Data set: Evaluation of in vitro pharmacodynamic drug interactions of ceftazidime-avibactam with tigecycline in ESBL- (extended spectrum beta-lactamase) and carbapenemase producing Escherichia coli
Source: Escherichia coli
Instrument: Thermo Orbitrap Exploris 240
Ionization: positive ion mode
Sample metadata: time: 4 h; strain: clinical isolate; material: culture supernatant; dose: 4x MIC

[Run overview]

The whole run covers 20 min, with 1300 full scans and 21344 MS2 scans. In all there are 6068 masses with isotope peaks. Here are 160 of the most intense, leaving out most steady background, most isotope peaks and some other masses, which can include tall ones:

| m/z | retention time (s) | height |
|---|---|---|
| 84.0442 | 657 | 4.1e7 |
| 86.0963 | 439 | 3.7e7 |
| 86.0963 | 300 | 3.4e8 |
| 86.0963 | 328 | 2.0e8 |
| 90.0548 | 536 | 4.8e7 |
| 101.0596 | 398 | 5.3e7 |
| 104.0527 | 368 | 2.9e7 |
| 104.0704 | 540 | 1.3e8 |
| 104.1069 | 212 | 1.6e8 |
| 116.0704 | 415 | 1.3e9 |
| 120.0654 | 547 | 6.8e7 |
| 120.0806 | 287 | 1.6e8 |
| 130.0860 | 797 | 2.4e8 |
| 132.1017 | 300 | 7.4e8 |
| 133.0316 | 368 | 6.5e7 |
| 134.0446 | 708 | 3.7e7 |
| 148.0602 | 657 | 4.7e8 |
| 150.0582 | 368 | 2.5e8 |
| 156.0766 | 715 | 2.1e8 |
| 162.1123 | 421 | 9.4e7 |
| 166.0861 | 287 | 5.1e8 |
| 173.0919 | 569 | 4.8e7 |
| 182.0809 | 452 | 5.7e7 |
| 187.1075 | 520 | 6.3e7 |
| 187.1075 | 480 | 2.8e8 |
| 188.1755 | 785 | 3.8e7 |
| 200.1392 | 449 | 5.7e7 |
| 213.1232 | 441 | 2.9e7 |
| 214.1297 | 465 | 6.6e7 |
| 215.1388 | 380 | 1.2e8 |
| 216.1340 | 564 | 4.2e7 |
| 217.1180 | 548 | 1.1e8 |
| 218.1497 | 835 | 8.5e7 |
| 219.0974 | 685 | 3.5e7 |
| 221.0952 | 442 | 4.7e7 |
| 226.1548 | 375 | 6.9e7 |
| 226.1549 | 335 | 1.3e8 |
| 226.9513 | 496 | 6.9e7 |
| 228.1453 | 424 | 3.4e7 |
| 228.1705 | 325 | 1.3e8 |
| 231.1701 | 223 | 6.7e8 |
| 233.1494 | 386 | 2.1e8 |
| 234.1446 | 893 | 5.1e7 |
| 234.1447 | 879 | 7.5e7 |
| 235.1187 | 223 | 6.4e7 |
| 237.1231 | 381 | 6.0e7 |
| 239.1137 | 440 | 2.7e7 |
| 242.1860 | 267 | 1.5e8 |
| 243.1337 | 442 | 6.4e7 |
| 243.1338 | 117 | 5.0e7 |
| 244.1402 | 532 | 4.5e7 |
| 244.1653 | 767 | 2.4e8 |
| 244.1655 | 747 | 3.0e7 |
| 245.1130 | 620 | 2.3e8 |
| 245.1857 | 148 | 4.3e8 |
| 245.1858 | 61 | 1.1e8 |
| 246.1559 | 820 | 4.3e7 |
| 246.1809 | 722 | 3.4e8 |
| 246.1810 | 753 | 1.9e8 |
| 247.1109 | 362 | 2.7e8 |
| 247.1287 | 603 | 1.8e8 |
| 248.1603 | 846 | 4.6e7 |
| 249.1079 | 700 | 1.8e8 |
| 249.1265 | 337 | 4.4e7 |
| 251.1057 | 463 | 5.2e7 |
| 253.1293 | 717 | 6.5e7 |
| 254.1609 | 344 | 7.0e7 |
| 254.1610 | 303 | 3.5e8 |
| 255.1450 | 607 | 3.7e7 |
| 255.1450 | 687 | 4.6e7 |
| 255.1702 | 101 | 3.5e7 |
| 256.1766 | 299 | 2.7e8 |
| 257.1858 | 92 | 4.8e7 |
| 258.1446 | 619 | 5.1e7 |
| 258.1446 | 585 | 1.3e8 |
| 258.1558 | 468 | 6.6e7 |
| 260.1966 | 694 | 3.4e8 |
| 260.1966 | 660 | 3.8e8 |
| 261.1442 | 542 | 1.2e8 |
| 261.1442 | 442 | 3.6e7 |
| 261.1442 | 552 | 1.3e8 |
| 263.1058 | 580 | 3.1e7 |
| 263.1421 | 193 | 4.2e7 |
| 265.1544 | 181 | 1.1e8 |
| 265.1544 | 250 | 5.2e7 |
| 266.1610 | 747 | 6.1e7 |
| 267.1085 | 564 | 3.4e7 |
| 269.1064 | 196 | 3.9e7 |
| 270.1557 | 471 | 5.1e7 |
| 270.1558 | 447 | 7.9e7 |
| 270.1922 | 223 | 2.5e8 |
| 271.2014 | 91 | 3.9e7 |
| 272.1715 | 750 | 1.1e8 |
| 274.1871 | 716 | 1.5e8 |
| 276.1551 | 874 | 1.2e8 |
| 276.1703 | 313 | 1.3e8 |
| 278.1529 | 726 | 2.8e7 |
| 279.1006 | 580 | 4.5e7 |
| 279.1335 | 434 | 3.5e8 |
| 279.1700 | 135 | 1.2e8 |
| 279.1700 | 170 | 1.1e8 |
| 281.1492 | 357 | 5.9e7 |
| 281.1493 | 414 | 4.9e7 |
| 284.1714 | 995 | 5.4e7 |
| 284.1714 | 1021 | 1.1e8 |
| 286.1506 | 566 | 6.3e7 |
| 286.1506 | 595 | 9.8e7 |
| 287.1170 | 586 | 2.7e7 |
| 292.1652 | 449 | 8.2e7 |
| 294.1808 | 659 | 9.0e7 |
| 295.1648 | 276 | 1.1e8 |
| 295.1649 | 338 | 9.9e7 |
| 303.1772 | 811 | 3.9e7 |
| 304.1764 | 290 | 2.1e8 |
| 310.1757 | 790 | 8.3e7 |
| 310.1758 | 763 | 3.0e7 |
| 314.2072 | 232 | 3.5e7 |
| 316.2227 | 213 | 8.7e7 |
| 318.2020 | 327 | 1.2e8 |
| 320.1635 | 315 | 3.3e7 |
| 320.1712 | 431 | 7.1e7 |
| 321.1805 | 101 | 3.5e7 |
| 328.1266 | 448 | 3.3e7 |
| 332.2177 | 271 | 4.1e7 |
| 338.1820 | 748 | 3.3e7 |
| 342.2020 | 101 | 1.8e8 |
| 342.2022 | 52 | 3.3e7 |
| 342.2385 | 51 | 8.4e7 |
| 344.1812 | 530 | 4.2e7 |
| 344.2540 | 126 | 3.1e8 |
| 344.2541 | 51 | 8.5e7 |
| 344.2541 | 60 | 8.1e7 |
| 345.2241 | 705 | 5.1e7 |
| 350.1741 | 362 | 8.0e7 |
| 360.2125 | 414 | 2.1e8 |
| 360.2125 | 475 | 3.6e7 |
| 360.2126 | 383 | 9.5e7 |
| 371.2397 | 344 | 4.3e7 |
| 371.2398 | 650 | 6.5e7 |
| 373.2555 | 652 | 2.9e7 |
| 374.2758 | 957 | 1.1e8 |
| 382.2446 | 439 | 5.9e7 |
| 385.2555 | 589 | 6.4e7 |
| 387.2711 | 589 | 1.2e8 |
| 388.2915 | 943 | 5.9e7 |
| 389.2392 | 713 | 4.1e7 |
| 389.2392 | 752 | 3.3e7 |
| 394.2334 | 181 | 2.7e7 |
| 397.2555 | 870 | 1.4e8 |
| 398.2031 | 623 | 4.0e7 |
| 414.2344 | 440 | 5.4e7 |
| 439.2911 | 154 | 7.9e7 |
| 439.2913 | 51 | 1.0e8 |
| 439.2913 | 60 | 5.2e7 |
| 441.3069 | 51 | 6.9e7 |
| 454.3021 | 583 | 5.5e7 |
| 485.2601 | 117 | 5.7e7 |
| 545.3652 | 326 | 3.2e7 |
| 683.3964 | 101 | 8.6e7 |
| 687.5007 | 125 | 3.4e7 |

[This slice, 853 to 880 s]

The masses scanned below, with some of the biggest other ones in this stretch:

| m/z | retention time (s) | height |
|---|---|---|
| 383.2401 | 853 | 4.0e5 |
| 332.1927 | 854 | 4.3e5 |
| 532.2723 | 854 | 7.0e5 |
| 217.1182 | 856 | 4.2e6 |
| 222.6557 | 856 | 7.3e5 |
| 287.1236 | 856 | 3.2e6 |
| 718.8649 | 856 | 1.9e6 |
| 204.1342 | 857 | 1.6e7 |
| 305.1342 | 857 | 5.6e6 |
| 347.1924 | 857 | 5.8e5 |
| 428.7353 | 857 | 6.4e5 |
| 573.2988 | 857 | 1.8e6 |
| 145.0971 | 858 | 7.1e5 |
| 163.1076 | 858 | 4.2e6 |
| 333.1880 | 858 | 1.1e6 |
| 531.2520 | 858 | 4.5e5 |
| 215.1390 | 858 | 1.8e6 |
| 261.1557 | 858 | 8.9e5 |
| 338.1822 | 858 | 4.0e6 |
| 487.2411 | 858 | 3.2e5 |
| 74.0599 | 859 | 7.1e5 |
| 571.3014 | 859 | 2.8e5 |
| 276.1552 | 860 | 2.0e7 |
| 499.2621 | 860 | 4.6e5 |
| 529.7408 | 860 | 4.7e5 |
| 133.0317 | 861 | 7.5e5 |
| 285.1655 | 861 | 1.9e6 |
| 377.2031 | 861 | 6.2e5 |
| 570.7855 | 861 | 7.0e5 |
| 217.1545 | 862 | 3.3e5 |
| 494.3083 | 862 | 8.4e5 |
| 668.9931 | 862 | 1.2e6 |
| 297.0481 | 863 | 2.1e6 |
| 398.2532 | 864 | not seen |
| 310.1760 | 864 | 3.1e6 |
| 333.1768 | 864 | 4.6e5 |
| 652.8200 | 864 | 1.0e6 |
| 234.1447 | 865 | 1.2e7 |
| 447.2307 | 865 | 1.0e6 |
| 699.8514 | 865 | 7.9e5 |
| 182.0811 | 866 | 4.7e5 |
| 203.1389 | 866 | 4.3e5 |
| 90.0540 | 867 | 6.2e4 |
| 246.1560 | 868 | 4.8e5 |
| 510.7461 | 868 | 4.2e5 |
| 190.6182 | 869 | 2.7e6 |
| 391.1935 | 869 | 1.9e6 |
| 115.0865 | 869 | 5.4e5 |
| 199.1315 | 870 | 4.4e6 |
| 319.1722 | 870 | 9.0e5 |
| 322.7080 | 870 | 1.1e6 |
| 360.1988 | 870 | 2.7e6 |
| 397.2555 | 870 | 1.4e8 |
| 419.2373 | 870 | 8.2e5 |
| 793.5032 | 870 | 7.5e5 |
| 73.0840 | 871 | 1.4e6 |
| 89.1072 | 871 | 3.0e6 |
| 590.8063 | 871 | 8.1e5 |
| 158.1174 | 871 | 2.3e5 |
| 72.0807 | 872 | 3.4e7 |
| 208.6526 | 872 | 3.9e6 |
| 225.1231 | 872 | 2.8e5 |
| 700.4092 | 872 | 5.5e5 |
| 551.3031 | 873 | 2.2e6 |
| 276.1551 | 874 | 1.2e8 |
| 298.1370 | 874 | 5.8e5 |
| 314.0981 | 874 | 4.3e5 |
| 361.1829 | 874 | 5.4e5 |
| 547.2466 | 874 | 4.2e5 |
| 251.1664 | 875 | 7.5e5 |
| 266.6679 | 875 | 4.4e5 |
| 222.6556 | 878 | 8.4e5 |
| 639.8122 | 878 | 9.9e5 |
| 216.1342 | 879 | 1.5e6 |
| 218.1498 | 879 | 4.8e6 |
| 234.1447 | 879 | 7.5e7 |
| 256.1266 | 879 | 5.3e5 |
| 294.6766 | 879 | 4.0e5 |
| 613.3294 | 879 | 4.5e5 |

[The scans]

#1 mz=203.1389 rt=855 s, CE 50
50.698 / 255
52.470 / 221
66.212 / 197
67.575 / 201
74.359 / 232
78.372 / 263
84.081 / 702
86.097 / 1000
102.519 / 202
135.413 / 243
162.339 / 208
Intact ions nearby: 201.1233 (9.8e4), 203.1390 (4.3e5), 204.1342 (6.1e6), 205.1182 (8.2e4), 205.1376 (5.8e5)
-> Ion formula C9H19N2O3+; adduct and structure open. This scan alone may not settle the call. Much of the strong signal is not assigned to this ion.

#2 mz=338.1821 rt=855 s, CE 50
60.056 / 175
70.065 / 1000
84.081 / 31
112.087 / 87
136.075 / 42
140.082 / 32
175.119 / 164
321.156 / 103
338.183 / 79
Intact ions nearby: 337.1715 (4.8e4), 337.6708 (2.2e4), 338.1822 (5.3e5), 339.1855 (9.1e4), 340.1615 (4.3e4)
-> Tentatively Arginyltyrosine, N=C(N)NCCCC(N)C(=O)NC(Cc1ccc(O)cc1)C(=O)O or a related isomer (C15H23N5O4, [M+H]+). Estimated probability 0.51. Class: Carboxylic acids and derivatives.
Assigned peaks: 70.065 = C4H8N+ | 112.087 = C5H10N3+ | 136.075 = C8H10NO+ | 175.119 = C6H15N4O2+ | 321.156 = C15H21N4O4+ | 338.183 = C15H24N5O4+ precursor
Candidates for C15H23N5O4 [M+H]+, with the chance of each: Arginyltyrosine, N=C(N)NCCCC(N)C(=O)NC(Cc1ccc(O)cc1)C(=O)O, p=13% | Kyotorphin, N=C(N)NCCCC(NC(=O)C(N)Cc1ccc(O)cc1)C(=O)O, p=10% | not listed, p=77%

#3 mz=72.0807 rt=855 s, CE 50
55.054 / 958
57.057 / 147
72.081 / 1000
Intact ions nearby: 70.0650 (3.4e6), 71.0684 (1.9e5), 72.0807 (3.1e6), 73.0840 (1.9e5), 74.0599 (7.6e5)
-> Ion formula C4H10N+; adduct and structure open. May be an in-source fragment. Estimated probability 1.00.
Assigned peaks: 55.054 = C4H7+ | 72.081 = C4H10N+ precursor

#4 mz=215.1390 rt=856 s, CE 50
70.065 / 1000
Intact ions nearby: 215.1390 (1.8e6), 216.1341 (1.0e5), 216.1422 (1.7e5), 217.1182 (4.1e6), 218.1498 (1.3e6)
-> [M+H]+ of C10H18N2O3; probably H-Pro-Val-OH, CC(C)C(NC(=O)C1CCCN1)C(=O)O or a near isomer. Estimated probability 0.78. Class: Carboxylic acids and derivatives.
Assigned peaks: 70.065 = C4H8N+

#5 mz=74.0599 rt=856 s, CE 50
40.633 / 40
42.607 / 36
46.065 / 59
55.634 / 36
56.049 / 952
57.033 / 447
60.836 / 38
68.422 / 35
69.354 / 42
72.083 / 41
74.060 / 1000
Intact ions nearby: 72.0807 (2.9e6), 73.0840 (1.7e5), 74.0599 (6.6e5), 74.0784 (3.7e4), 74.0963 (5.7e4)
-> Ion formula C3H8NO+; adduct and structure open. May be an in-source fragment. Estimated probability 1.00.
Assigned peaks: 46.065 = C2H8N+ | 56.049 = C3H6N+ | 57.033 = C3H5O+ | 74.060 = C3H8NO+ precursor

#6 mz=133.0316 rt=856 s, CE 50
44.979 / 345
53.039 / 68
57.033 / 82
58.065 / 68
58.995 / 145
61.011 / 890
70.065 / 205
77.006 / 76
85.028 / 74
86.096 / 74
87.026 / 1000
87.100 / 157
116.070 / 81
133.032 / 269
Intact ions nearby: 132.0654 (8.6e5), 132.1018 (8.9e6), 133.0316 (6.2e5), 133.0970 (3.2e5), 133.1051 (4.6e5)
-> Losses from the precursor: CH2O2 to 87.026. By mass alone: 85.028 C4H5O2+, 57.033 C3H5O+, 53.039 C4H5+. The spectrum may be mixed.

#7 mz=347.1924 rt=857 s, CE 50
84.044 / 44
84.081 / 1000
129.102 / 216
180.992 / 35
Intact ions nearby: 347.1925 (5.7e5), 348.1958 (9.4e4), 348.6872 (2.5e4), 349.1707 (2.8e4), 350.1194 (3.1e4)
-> C14H27N4O6+; most likely C14H26N4O6 as [M+H]+. No structure assigned. Estimated probability 0.99.
Assigned peaks: 84.044 = C4H6NO+ | 84.081 = C5H10N+ | 129.102 = C6H13N2O+
Candidates for C14H26N4O6 [M+H]+, with the chance of each: Lys-Glu-Ala, CC(NC(=O)C(CCC(=O)O)NC(=O)C(N)CCCCN)C(=O)O, p=27% | Glu-Lys-Ala, CC(NC(=O)C(CCCCN)NC(=O)C(N)CCC(=O)O)C(=O)O, p=6% | not listed, p=67%

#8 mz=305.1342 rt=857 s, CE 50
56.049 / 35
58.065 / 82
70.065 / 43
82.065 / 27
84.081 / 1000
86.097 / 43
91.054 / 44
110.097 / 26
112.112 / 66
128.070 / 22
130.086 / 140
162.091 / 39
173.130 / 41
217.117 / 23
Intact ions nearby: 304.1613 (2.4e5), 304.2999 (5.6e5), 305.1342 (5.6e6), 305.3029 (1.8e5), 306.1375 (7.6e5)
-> C12H21N2O7+; most likely C12H20N2O7 as [M+H]+. No structure assigned. Estimated probability 0.87. Class: Carboxylic acids and derivatives.
Assigned peaks: 58.065 = C3H8N+ | 70.065 = C4H8N+ | 84.081 = C5H10N+ | 86.097 = C5H12N+ | 91.054 = C7H7+ | 112.112 = C7H14N+ | 130.086 = C6H12NO2+
Candidates for C12H20N2O7 [M+H]+, with the chance of each: CC(=O)NC(CCCCNC(CC(=O)O)C(=O)O)C(=O)O, p=24% | not listed, p=76%

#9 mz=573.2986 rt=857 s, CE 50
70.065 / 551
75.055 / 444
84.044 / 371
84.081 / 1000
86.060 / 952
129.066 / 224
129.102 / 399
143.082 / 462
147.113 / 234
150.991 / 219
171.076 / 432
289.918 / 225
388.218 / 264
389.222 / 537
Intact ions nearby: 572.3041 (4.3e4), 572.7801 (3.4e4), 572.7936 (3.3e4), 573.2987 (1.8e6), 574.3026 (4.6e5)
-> C23H41N8O9+; most likely C23H40N8O9 as [M+H]+. No structure assigned. Estimated probability 0.91. Class: Carboxylic acids and derivatives. This scan alone may not settle the call.
Assigned peaks: 70.065 = C4H8N+ | 75.055 = C2H7N2O+ | 84.044 = C4H6NO+ | 84.081 = C5H10N+ | 86.060 = C4H8NO+ | 129.066 = C5H9N2O2+ | 129.102 = C6H13N2O+ | 143.082 = C6H11N2O2+ | 147.113 = C6H15N2O2+ | 171.076 = C7H11N2O3+ | 388.218 = C16H30N5O6+
Candidates for C23H40N8O9 [M+H]+, with the chance of each: CC(NC(=O)CNC(=O)C1CC(O)CN1C(=O)C(CCC(N)=O)NC(=O)CN)C(=O)NC(CCCCN)C(=O)O (in silico), p=17% | not listed, p=83%

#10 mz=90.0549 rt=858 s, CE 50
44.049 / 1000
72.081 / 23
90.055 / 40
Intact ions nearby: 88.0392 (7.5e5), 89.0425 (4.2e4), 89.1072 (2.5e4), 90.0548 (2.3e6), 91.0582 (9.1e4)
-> C3H8NO2+; most likely C3H7NO2 as [M+H]+. No structure assigned. This scan alone may not settle the call. Estimated probability 0.71.
Assigned peaks: 44.049 = C2H6N+ | 90.055 = C3H8NO2+ precursor
Candidates for C3H7NO2 [M+H]+, with the chance of each: Alanine, CC(N)C(=O)O, p=31% | not listed, p=69%

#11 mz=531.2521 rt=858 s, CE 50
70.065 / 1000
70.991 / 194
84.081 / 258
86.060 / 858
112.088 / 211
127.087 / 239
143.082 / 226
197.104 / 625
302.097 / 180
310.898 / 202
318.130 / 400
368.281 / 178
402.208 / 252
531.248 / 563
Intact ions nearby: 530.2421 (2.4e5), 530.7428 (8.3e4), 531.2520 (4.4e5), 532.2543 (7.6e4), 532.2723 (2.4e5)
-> Formula candidates: C22H40N2NaO11+, score 0.09. By mass alone: 143.082 C6H11N2O2+, 86.060 C4H8NO+, 84.081 C5H10N+, 70.065 C4H8N+. Possible markers: 84.081 (lysine or pipecolate immonium), 70.065 (proline immonium).

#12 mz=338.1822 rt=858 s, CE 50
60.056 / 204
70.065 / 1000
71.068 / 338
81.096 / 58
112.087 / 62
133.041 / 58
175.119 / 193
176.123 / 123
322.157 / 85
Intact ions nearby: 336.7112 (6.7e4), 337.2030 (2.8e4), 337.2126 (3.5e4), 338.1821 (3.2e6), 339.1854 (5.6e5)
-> Tentatively Arginyltyrosine, N=C(N)NCCCC(N)C(=O)NC(Cc1ccc(O)cc1)C(=O)O or a related isomer (C15H23N5O4, [M+H]+). Estimated probability 0.51. Class: Carboxylic acids and derivatives.
Assigned peaks: 70.065 = C4H8N+ | 112.087 = C5H10N3+ | 175.119 = C6H15N4O2+
Candidates for C15H23N5O4 [M+H]+, with the chance of each: Arginyltyrosine, N=C(N)NCCCC(N)C(=O)NC(Cc1ccc(O)cc1)C(=O)O, p=32% | Kyotorphin, N=C(N)NCCCC(NC(=O)C(N)Cc1ccc(O)cc1)C(=O)O, p=6% | not listed, p=62%

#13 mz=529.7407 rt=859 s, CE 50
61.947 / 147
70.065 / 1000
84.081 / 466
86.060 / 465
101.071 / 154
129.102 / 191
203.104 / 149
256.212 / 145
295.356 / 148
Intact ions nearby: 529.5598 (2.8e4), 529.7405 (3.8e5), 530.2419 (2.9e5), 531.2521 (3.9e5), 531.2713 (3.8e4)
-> By mass alone: 129.102 C6H13N2O+, 86.060 C4H8NO+, 84.081 C5H10N+, 70.065 C4H8N+. Possible markers: 84.081 (lysine or pipecolate immonium), 70.065 (proline immonium).

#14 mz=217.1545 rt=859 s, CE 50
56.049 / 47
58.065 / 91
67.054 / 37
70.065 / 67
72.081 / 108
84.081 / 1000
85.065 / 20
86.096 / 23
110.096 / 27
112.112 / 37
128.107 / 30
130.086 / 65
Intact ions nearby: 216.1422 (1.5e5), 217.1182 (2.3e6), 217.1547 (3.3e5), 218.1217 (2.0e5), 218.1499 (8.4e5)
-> C10H21N2O3+; most likely C10H20N2O3 as [M+H]+. No structure assigned. Estimated probability 0.88. Class: Carboxylic acids and derivatives. The spectrum may be mixed.
Assigned peaks: 56.049 = C3H6N+ | 58.065 = C3H8N+ | 70.065 = C4H8N+ | 72.081 = C4H10N+ | 84.081 = C5H10N+ | 130.086 = C6H12NO2+
Candidates for C10H20N2O3 [M+H]+, with the chance of each: 2-amino-6-morpholin-4-ylhexanoic acid, NC(CCCCN1CCOCC1)C(=O)O, p=17% | not listed, p=83%

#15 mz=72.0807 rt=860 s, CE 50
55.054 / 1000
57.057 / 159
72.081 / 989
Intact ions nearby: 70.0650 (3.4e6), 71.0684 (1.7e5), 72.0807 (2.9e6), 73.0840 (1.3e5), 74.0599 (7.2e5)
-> Ion formula C4H10N+; adduct and structure open. May be an in-source fragment. Estimated probability 1.00.
Assigned peaks: 55.054 = C4H7+ | 72.081 = C4H10N+ precursor

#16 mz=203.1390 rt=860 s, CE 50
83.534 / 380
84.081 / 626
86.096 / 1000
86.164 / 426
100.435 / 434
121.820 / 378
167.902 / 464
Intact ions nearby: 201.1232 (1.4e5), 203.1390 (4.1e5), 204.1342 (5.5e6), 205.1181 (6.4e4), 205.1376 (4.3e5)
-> Ion formula C9H19N2O3+; adduct and structure open. Much of the strong signal is not assigned to this ion.

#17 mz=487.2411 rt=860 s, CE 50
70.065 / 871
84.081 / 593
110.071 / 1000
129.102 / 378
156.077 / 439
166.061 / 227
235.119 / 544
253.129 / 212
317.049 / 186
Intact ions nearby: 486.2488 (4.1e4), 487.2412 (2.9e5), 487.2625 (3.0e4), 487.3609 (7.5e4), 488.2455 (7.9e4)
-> C22H31N8O5+; most likely C22H30N8O5 as [M+H]+. No structure assigned. Estimated probability 0.77.
Assigned peaks: 70.065 = C4H8N+ | 84.081 = C5H10N+ | 110.071 = C5H8N3+ | 129.102 = C6H13N2O+ | 156.077 = C6H10N3O2+ | 166.061 = C7H8N3O2+ | 235.119 = C11H15N4O2+ | 253.129 = C11H17N4O3+ | 317.049 = C11H7N7O5+•
Candidates for C22H30N8O5 [M+H]+, with the chance of each: O=C(O)C(Cc1cnc[nH]1)NC(=O)C1CCCN1C(=O)C(Cc1cnc[nH]1)NC(=O)C1CCCN1 (in silico), p=14% | NC(Cc1cnc[nH]1)C(=O)N1CCCC1C(=O)N1CCCC1C(=O)NC(Cc1cnc[nH]1)C(=O)O (in silico), p=4% | not listed, p=82%

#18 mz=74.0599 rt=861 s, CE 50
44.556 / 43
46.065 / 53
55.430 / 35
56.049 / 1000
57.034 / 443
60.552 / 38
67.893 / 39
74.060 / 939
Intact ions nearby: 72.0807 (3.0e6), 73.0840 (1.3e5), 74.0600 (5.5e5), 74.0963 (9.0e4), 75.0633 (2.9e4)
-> Ion formula C3H8NO+; adduct and structure open. May be an in-source fragment. Estimated probability 1.00.
Assigned peaks: 46.065 = C2H8N+ | 56.049 = C3H6N+ | 57.034 = C3H5O+ | 74.060 = C3H8NO+ precursor

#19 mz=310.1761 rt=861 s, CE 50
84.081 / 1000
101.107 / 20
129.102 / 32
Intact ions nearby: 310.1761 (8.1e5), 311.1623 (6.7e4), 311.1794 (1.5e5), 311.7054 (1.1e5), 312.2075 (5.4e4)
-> Tentatively H-Lys-Tyr-OH, NCCCCC(N)C(=O)NC(Cc1ccc(O)cc1)C(=O)O or a related isomer (C15H23N3O4, [M+H]+). Estimated probability 0.53. Class: Carboxylic acids and derivatives.
Assigned peaks: 84.081 = C5H10N+
Candidates for C15H23N3O4 [M+H]+, with the chance of each: H-Lys-Tyr-OH, NCCCCC(N)C(=O)NC(Cc1ccc(O)cc1)C(=O)O, p=35% | tyrosyllysine, NCCCCC(NC(=O)C(N)Cc1ccc(O)cc1)C(=O)O, p=7% | not listed, p=58%

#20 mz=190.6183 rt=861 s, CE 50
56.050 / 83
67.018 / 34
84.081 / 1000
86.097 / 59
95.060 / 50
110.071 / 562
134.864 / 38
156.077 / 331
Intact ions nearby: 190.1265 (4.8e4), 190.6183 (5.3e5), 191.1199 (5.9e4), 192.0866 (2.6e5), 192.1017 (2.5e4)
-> No annotation.

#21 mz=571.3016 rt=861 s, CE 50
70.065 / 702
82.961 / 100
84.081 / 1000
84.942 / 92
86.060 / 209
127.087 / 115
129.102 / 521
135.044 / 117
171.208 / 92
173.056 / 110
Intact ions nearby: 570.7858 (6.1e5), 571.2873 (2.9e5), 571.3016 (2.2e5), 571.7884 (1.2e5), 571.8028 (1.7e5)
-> Formula candidates: C26H48N2NaO8S+, score 0.38; C31H43N2O8+, score 0.15. By mass alone: 173.056 C6H9N2O4+, 129.102 C6H13N2O+, 86.060 C4H8NO+, 84.081 C5H10N+, 70.065 C4H8N+. Possible markers: 84.081 (lysine or pipecolate immonium), 70.065 (proline immonium). The spectrum may be mixed.

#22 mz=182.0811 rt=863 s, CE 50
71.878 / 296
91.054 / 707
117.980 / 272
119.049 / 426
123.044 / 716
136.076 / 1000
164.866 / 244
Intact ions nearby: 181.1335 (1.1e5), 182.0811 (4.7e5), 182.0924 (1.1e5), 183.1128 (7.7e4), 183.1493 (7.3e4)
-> [M+H]+ of C9H11NO3, probably Tyrosine, NC(Cc1ccc(O)cc1)C(=O)O. Estimated probability 0.89. Class: Carboxylic acids and derivatives.
Assigned peaks: 91.054 = C7H7+ benzyl/tropylium | 119.049 = C8H7O+ | 123.044 = C7H7O2+ | 136.076 = C8H10NO+ tyrosine immonium
Candidates for C9H11NO3 [M+H]+, with the chance of each: Tyrosine, NC(Cc1ccc(O)cc1)C(=O)O, p=89% | not listed, p=11%

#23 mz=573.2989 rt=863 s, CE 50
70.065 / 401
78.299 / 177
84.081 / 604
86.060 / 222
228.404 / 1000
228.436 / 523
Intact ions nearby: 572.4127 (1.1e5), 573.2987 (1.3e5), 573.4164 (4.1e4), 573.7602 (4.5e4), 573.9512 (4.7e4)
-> Ion formula C23H41N8O9+; adduct and structure open. This scan alone may not settle the call. Much of the strong signal is not assigned to this ion.

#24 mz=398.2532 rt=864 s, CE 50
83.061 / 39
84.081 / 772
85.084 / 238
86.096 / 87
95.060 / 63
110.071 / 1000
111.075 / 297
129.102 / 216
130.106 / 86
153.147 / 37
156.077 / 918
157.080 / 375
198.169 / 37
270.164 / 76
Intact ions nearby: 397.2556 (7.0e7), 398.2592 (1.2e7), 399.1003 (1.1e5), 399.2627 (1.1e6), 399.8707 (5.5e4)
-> By mass alone: 156.077 C6H10N3O2+, 129.102 C6H13N2O+, 110.071 C5H8N3+, 95.060 C5H7N2+, 86.096 C5H12N+, 84.081 C5H10N+. Possible markers: 110.071 (histidine immonium), 84.081 (lysine or pipecolate immonium).

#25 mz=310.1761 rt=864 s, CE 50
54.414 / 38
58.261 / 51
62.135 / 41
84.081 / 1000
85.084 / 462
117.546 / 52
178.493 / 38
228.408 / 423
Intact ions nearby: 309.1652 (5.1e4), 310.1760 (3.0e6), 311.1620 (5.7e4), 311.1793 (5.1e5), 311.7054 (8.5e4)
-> C15H24N3O4+; most likely C15H23N3O4 as [M+H]+. No structure assigned. This scan alone may not settle the call. Estimated probability 0.73.
Assigned peaks: 84.081 = C5H10N+
Candidates for C15H23N3O4 [M+H]+, with the chance of each: H-Lys-Tyr-OH, NCCCCC(N)C(=O)NC(Cc1ccc(O)cc1)C(=O)O, p=12% | not listed, p=88%

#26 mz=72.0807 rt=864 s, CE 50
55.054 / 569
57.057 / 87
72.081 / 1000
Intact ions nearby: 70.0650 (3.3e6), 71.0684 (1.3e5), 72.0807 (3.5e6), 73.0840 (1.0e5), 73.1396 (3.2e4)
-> Ion formula C4H10N+; adduct and structure open. Estimated probability 1.00.
Assigned peaks: 55.054 = C4H7+ | 72.081 = C4H10N+ precursor

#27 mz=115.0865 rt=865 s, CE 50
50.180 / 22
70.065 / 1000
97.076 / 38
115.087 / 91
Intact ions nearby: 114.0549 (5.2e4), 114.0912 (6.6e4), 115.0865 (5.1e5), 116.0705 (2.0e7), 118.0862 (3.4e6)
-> Ion formula C5H11N2O+; adduct and structure open. Estimated probability 1.00. Class: Carboxylic acids and derivatives.
Assigned peaks: 70.065 = C4H8N+ | 115.087 = C5H11N2O+ precursor
Candidates, with the chance of each: 3-aminopiperidin-2-one, NC1CCCNC1=O as [M+H]+, p=27% | Ornithine, NCCCC(N)C(=O)O as [M+H-H2O]+, p=27% | prolinamide, NC(=O)C1CCCN1 as [M+H]+, p=7% | not listed, p=39%

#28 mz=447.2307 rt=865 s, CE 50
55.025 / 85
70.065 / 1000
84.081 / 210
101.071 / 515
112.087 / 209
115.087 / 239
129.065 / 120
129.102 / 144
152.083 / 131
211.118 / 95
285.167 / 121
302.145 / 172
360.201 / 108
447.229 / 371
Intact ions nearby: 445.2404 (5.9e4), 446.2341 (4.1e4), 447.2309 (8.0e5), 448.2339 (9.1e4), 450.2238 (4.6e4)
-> C16H31N8O7+; most likely C16H30N8O7 as [M+H]+. No structure assigned. Estimated probability 0.83. Class: Polypeptides.
Assigned peaks: 70.065 = C4H8N+ | 84.081 = C5H10N+ | 101.071 = C4H9N2O+ | 112.087 = C5H10N3+ | 115.087 = C5H11N2O+ | 129.065 = C5H9N2O2+ | 129.102 = C6H13N2O+ | 152.083 = C9H12O2+• | 285.167 = C11H21N6O3+ | 302.145 = C11H20N5O5+ | 447.229 = C16H31N8O7+ precursor

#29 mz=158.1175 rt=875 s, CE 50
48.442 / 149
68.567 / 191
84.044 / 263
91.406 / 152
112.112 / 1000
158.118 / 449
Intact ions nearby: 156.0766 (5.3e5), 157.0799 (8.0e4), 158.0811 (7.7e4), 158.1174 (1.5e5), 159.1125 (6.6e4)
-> Ion formula C8H16NO2+; adduct and structure open. Estimated probability 0.97. Class: Carboxylic acids and derivatives. This scan alone may not settle the call.
Assigned peaks: 84.044 = C4H6NO+ | 112.112 = C7H14N+ | 158.118 = C8H16NO2+ precursor

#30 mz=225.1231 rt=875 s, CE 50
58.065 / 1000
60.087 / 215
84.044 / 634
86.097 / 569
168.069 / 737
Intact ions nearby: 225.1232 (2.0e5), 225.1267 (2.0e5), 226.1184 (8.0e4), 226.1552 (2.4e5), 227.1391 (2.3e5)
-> Ion formula C11H17N2O3+; adduct and structure open. This scan alone may not settle the call. Estimated probability 0.97. The spectrum may be mixed.
Assigned peaks: 58.065 = C3H8N+ | 84.044 = C4H6NO+ | 86.097 = C5H12N+

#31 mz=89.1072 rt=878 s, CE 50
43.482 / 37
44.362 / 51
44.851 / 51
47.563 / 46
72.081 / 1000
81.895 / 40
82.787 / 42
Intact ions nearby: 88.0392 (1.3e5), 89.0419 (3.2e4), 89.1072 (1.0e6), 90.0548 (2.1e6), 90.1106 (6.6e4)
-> C4H13N2+; most likely C4H12N2 as [M+H]+. No structure assigned. Estimated probability 0.86. Class: Organonitrogen compounds. This scan alone may not settle the call.
Assigned peaks: 72.081 = C4H10N+
Candidates for C4H12N2 [M+H]+, with the chance of each: Putrescine, NCCCCN, p=33% | N-Ethylethylenediamine, CCNCCN, p=5% | 1,1-Dimethylethylenediamine, CN(C)CCN, p=4% | not listed, p=58%

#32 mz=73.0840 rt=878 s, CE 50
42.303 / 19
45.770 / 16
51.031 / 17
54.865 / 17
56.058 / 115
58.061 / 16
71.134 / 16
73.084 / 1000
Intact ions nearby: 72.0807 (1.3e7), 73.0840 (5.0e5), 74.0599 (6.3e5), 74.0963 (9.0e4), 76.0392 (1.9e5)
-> Ion formula C4H10N+; adduct and structure open. The selected precursor is its M+1 isotope peak.

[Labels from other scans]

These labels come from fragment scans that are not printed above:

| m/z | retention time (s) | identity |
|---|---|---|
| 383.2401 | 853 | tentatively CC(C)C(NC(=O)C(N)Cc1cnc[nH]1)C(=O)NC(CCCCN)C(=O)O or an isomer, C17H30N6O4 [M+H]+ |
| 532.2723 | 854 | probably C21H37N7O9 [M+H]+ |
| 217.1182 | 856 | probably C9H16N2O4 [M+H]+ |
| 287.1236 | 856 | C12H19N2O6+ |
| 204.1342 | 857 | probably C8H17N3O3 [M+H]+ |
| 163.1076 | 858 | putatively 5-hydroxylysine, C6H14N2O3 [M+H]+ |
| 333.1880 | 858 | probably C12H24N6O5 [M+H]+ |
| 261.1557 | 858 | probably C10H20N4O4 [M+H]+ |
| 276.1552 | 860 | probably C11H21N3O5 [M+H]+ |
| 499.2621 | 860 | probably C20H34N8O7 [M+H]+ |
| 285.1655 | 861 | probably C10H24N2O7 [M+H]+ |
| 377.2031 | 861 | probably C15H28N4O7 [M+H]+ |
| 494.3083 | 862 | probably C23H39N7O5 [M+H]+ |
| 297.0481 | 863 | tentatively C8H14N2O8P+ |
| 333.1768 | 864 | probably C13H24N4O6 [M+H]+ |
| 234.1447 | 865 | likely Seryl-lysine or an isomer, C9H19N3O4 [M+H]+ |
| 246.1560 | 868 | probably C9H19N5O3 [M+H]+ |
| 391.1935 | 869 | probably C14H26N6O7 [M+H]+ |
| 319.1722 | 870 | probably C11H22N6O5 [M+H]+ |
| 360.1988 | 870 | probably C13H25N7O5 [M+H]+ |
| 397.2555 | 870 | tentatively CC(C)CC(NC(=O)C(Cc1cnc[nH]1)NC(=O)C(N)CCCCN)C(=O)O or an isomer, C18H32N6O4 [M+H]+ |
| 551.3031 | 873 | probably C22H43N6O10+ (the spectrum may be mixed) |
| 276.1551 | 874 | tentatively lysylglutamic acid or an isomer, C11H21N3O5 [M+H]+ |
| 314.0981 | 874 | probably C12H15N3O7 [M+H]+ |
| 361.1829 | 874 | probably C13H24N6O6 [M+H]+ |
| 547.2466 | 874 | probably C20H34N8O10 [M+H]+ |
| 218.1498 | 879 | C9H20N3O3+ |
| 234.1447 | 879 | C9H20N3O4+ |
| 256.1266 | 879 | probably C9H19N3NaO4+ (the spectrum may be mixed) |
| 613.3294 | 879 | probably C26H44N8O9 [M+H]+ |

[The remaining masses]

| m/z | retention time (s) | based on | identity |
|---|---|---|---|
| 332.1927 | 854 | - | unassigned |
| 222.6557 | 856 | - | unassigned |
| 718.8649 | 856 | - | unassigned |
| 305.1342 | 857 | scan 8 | probably C12H20N2O7 [M+H]+ |
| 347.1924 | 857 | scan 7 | probably C14H26N4O6 [M+H]+ |
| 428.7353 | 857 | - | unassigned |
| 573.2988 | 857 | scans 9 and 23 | probably C23H40N8O9 [M+H]+ |
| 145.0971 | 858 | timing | probably [M+H-H2O]+ of the molecule that gives 163.1076 (putatively 5-hydroxylysine) |
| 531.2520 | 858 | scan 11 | unassigned |
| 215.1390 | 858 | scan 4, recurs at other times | likely H-Pro-Val-OH or an isomer, C10H18N2O3 [M+H]+ (perhaps background, or a peak's tail) |
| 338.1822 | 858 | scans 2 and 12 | tentatively Arginyltyrosine or an isomer, C15H23N5O4 [M+H]+ |
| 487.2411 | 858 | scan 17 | probably C22H30N8O5 [M+H]+ |
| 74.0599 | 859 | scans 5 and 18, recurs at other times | C3H8NO+ (perhaps background, or a peak's tail) |
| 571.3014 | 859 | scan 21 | unassigned |
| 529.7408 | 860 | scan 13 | unassigned |
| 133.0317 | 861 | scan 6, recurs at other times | unassigned (perhaps background, or a peak's tail) |
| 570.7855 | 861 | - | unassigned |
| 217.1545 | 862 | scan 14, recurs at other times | probably C10H20N2O3 [M+H]+ (the spectrum may be mixed) (perhaps background, or a peak's tail) |
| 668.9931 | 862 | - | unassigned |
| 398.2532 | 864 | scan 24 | unassigned |
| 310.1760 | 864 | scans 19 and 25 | tentatively H-Lys-Tyr-OH or an isomer, C15H23N3O4 [M+H]+ |
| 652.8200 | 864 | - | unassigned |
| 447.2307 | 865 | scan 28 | probably C16H30N8O7 [M+H]+ |
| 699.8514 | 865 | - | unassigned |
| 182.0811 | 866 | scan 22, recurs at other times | likely Tyrosine, C9H11NO3 [M+H]+ (perhaps background, or a peak's tail) |
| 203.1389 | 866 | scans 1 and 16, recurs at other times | probably C9H19N2O3+ (the spectrum may be mixed) (perhaps background, or a peak's tail) |
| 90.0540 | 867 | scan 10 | probably C3H7NO2 [M+H]+ |
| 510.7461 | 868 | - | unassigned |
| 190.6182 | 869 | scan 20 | unassigned |
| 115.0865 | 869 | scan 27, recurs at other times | C5H11N2O+ (perhaps background, or a peak's tail) |
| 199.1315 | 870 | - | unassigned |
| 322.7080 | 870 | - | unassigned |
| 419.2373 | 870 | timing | probably [M+Na]+ of the molecule that gives 397.2555 (C18H32N6O4) |
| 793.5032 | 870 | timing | probably [2M+H]+ of the molecule that gives 397.2555 (C18H32N6O4) |
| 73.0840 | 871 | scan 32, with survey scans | probably an isotope peak of 72.0807 |
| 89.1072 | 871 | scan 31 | probably C4H12N2 [M+H]+ |
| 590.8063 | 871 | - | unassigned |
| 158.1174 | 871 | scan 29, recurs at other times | probably C8H16NO2+ (perhaps background, or a peak's tail) |
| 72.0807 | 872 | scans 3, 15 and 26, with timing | probably [M+H-NH3]+ of the molecule that gives 89.1072 (C4H12N2) |
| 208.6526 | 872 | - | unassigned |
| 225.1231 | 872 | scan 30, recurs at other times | probably C11H17N2O3+ (the spectrum may be mixed) (perhaps background, or a peak's tail) |
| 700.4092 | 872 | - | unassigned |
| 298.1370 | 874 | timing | probably [M+Na]+ of the molecule that gives 276.1551 (tentatively lysylglutamic acid or an isomer) |
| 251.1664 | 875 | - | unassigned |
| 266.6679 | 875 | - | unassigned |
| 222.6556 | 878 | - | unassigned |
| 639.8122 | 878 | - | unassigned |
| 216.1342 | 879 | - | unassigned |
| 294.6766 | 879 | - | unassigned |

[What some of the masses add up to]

- At 858 s, 2 masses probably come from one molecule, putatively 5-hydroxylysine (C6H14N2O3): 163.1076 [M+H]+ and 145.0971 [M+H-H2O]+.
- At 870 s, 3 masses probably come from one molecule, tentatively CC(C)CC(NC(=O)C(Cc1cnc[nH]1)NC(=O)C(N)CCCCN)C(=O)O or an isomer (C18H32N6O4): 397.2555 [M+H]+, 419.2373 [M+Na]+ and 793.5032 [2M+H]+.
- At 871 s, 2 masses probably come from one molecule, C4H12N2: 89.1072 [M+H]+ and 72.0807 [M+H-NH3]+.
- At 874 s, 2 masses probably come from one molecule, tentatively lysylglutamic acid or an isomer (C11H21N3O5): 276.1551 [M+H]+ and 298.1370 [M+Na]+.